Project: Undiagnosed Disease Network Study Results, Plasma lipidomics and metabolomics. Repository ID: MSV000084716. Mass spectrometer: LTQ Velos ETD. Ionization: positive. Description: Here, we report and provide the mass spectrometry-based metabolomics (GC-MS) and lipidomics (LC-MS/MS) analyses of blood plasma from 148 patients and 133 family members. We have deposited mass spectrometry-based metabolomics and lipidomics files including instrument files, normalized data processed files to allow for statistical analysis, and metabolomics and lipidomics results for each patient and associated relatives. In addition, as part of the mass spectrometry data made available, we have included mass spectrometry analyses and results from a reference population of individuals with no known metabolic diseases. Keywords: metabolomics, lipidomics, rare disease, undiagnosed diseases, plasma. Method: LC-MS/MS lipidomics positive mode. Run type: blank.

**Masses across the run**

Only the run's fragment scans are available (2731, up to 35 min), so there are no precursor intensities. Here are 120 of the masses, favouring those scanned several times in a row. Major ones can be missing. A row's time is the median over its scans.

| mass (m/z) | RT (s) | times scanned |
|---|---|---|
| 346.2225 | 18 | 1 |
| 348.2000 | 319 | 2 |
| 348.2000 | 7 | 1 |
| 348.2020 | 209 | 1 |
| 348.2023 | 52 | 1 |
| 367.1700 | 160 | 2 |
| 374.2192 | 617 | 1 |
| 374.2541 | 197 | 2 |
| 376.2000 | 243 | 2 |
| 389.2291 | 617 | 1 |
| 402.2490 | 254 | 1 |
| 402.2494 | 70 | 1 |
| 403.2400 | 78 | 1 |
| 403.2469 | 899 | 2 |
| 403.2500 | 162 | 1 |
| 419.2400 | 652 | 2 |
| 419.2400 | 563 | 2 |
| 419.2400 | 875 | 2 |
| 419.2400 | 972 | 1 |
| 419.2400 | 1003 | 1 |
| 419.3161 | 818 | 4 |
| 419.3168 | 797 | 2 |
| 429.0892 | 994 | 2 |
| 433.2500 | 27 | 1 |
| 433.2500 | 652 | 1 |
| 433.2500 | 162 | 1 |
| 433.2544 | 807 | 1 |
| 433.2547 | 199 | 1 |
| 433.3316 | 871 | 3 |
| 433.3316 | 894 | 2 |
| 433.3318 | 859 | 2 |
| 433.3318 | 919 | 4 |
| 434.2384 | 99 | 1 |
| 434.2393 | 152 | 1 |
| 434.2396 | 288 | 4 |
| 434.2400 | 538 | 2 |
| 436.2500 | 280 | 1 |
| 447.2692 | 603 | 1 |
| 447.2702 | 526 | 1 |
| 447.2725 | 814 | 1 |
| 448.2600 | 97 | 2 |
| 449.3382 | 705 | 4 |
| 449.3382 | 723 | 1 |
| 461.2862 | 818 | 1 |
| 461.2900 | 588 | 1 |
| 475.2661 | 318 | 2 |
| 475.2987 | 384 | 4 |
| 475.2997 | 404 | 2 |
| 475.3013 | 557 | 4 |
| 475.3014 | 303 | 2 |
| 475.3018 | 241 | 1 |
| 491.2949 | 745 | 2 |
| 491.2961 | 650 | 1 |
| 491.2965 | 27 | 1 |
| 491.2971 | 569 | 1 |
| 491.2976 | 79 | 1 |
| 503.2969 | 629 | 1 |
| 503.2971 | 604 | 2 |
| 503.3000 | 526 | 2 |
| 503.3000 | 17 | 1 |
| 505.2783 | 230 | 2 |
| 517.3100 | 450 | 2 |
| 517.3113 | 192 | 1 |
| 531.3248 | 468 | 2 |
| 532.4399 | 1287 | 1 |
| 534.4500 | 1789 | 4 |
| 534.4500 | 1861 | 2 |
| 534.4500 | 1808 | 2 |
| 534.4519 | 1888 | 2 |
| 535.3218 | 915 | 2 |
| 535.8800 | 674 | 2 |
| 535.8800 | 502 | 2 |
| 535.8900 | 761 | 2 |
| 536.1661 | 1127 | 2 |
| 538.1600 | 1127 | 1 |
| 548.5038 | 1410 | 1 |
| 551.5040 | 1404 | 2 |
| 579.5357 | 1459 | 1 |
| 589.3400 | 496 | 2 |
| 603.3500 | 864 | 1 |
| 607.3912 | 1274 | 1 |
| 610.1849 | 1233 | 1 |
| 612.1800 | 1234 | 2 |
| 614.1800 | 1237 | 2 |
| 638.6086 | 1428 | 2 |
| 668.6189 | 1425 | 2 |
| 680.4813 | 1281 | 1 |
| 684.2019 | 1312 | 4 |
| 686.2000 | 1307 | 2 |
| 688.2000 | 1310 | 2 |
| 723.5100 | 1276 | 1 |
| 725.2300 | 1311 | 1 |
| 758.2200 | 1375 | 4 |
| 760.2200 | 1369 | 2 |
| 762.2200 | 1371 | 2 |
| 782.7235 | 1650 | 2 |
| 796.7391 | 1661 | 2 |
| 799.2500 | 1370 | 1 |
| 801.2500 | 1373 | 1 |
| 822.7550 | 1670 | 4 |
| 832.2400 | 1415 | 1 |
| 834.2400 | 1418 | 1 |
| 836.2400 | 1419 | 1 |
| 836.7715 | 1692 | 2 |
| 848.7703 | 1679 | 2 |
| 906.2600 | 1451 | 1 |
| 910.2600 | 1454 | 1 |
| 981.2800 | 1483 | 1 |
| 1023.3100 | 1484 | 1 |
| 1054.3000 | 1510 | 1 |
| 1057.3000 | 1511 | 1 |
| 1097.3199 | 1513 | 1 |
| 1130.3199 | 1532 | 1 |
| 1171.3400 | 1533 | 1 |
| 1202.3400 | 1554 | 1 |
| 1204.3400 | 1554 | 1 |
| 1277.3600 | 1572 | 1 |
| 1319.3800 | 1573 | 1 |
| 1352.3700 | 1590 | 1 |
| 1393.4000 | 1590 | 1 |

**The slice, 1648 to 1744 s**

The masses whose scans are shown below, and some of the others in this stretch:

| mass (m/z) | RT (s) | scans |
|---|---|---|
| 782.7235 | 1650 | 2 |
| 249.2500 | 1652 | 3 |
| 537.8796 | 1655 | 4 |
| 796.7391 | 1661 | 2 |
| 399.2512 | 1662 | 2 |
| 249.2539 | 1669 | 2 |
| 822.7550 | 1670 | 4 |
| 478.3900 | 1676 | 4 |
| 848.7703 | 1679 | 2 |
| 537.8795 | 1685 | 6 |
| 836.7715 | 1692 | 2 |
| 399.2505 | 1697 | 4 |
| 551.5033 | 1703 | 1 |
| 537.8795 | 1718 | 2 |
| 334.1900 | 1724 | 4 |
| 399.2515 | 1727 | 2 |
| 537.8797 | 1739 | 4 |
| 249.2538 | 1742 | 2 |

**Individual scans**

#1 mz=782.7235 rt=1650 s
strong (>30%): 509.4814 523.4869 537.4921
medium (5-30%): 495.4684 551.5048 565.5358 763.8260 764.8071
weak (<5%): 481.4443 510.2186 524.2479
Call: The ion is C48H96NO6+. This scan alone may not settle the call.

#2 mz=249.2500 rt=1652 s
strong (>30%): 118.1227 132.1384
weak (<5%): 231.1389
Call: No annotation.

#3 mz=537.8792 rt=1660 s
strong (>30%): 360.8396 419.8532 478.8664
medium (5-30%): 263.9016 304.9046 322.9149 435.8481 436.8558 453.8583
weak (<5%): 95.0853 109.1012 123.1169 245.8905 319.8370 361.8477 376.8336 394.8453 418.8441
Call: Reads as inorganic or metal-containing ion.

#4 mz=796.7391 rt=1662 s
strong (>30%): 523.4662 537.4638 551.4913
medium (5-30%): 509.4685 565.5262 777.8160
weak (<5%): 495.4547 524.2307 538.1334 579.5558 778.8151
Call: Best ion formula, uncertain: C49H98NO6+. Much of the strong signal is not assigned to this ion.

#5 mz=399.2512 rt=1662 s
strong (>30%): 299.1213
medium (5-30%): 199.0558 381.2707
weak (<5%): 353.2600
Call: The ion is C18H40O7P+. This scan alone may not settle the call. Much of the strong signal is not assigned to this ion.

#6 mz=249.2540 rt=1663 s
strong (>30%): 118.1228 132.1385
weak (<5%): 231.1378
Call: Small ions: 132.1385 C7H18NO+, 118.1228 C6H16NO+.

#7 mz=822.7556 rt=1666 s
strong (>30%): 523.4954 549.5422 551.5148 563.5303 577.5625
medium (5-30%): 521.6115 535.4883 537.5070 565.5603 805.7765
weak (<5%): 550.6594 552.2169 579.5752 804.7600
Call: The ion is C51H100NO6+. This scan alone may not settle the call.

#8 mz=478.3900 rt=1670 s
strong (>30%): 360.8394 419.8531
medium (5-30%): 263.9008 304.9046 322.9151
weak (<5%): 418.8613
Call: Best ion formula, uncertain: C29H52NO4+. This scan alone may not settle the call. Much of the strong signal is not assigned to this ion.

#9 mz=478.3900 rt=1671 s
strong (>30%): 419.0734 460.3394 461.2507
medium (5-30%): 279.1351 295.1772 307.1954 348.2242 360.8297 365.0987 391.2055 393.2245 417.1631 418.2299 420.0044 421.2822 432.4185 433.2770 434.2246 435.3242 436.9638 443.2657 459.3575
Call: Best ion formula, uncertain: C29H52NO4+. This scan alone may not settle the call. Much of the strong signal is not assigned to this ion.

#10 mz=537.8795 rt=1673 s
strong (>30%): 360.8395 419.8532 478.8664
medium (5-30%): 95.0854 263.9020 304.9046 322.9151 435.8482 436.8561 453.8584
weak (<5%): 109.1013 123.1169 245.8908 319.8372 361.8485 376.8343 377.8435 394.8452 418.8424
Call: Reads as inorganic or metal-containing ion.

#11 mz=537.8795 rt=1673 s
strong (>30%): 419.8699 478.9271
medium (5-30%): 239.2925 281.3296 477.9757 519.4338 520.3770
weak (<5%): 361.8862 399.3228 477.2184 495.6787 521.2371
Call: Reads as inorganic or metal-containing ion. This scan alone may not settle the call.

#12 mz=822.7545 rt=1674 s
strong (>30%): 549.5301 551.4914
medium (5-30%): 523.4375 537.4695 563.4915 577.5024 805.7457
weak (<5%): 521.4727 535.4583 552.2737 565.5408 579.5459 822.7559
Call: Best ion formula, uncertain: C51H100NO6+. This scan alone may not settle the call.
Assigned peaks:
- 523.4375 = C32H59O5+
- 822.7559 = precursor

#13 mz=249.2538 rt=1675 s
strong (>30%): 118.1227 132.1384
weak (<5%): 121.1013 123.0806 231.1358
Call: Small ions: 132.1384 C7H18NO+, 118.1227 C6H16NO+.

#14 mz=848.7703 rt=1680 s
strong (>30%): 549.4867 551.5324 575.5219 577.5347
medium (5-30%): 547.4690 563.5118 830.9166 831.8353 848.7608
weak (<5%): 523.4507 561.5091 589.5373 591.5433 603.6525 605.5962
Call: The ion is C53H102NO6+. This scan alone may not settle the call.

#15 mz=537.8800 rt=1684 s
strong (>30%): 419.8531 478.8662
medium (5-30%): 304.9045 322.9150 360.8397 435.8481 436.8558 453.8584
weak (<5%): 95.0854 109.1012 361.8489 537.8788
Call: Reads as inorganic or metal-containing ion.

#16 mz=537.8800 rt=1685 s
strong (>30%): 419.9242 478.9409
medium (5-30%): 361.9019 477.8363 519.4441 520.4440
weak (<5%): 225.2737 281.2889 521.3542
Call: Reads as inorganic or metal-containing ion.

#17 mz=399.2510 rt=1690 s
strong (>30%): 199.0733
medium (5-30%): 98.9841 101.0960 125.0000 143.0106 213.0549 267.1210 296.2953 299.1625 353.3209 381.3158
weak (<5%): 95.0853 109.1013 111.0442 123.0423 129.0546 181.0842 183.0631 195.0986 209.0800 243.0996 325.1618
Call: Likely Tri(butoxyethyl)phosphate, CCCCOCCOP(=O)(OCCOCCCC)OCCOCCCC (C18H39O7P, [M+H]+).
Assigned peaks:
- 98.9841 = H4O4P+
- 101.0960 = C6H13O+ (piece *CCOCCCC)
- 111.0442 = C6H7O2+
- 125.0000 = C2H6O4P+
- 143.0106 = C2H8O5P+
- 199.0733 = C6H16O5P+
- 299.1625 = C12H28O6P+ (piece *OP(=O)(OCCOCCCC)OCCOCCCC)
Possible structures for C18H39O7P [M+H]+ (probability):
- 89% Tri(butoxyethyl)phosphate, CCCCOCCOP(=O)(OCCOCCCC)OCCOCCCC
- 11% something else

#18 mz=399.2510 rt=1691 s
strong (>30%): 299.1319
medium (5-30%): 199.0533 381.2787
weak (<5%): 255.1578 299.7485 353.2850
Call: The ion is C18H40O7P+. This scan alone may not settle the call. Much of the strong signal is not assigned to this ion.

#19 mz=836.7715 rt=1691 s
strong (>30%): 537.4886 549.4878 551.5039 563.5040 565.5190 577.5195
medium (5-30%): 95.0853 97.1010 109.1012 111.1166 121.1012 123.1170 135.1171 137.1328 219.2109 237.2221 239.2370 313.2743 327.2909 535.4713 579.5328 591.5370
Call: triacylglycerol; TG 49:1; C52H98O6; [M+NH4]+.
Assigned peaks:
- 95.0853 = C7H11+
- 97.1010 = C7H13+
- 109.1012 = C8H13+
- 111.1166 = C8H15+
- 121.1012 = C9H13+
- 123.1170 = C9H15+
- 135.1171 = C10H15+
- 137.1328 = C10H17+
- 219.2109 = C16H27+
- 237.2221 = C16H29O+
- 239.2370 = C16H31O+
- 313.2743 = C19H37O3+
- 535.4713 = C34H63O4+
- 537.4886 = C34H65O4+
- 549.4878 = C35H65O4+
- 551.5039 = C35H67O4+
- 563.5040 = C36H67O4+
- 565.5190 = C36H69O4+
- 577.5195 = C37H69O4+

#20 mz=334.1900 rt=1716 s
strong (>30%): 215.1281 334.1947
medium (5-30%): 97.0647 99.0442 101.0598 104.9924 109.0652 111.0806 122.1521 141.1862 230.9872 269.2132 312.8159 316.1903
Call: Small ions: 111.0806 C7H11O+, 109.0652 C7H9O+, 101.0598 C5H9O2+, 99.0442 C5H7O2+, 97.0647 C6H9O+.

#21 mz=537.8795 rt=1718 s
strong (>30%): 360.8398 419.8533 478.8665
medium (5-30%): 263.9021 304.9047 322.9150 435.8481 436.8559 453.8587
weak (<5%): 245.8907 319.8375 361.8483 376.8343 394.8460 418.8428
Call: Reads as inorganic or metal-containing ion.

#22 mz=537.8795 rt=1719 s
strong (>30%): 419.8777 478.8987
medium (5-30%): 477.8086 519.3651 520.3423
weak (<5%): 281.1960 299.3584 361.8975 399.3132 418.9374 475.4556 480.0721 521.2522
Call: Reads as inorganic or metal-containing ion. This scan alone may not settle the call.

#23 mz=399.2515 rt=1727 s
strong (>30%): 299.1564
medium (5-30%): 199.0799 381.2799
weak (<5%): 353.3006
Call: The ion is C18H40O7P+. This scan alone may not settle the call. Much of the strong signal is not assigned to this ion.

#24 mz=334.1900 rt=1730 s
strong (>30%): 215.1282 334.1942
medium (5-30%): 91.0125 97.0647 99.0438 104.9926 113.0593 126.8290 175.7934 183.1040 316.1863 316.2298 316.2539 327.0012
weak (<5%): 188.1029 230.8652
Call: Small ions: 113.0593 C6H9O2+, 99.0438 C5H7O2+, 97.0647 C6H9O+.

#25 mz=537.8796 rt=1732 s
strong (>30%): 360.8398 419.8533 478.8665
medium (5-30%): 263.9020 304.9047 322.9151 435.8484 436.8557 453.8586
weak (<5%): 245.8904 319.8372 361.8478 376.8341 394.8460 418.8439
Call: Reads as inorganic or metal-containing ion.

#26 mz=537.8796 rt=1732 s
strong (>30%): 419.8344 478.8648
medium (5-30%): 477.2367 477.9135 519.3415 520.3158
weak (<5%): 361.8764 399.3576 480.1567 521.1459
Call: Reads as inorganic or metal-containing ion.

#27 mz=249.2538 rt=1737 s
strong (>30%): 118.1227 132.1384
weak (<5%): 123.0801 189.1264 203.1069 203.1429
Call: Small ions: 132.1384 C7H18NO+, 118.1227 C6H16NO+.

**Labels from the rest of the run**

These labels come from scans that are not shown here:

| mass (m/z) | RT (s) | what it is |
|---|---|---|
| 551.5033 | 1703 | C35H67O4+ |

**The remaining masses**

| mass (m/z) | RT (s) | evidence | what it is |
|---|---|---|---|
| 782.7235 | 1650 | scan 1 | probably C48H96NO6+ |
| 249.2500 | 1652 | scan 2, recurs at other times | no label (perhaps background, or a peak's tail) |
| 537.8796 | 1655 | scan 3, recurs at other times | probably an inorganic or metal-containing ion (perhaps background, or a peak's tail) |
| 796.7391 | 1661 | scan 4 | tentatively C49H98NO6+ (the spectrum may be mixed) |
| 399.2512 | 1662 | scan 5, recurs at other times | probably C18H40O7P+ (the spectrum may be mixed) (perhaps background, or a peak's tail) |
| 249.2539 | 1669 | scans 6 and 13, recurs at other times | no label (perhaps background, or a peak's tail) |
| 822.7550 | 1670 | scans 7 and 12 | probably C51H100NO6+ |
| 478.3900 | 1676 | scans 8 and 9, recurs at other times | tentatively C29H52NO4+ (the spectrum may be mixed) (perhaps background, or a peak's tail) |
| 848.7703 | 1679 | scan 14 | probably C53H102NO6+ |
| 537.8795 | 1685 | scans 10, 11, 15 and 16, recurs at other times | probably an inorganic or metal-containing ion (perhaps background, or a peak's tail) |
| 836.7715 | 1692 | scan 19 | TG 49:1, C52H98O6 [M+NH4]+ |
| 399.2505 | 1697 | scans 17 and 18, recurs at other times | likely Tri(butoxyethyl)phosphate, C18H39O7P [M+H]+, usually a lab contaminant (perhaps background, or a peak's tail) |
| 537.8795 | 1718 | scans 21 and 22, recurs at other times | probably an inorganic or metal-containing ion (perhaps background, or a peak's tail) |
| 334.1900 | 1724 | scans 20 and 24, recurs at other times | no label (perhaps background, or a peak's tail) |
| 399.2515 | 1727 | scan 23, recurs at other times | probably C18H40O7P+ (the spectrum may be mixed) (perhaps background, or a peak's tail) |
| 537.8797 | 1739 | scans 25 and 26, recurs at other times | probably an inorganic or metal-containing ion (perhaps background, or a peak's tail) |
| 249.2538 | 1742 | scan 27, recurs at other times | no label (perhaps background, or a peak's tail) |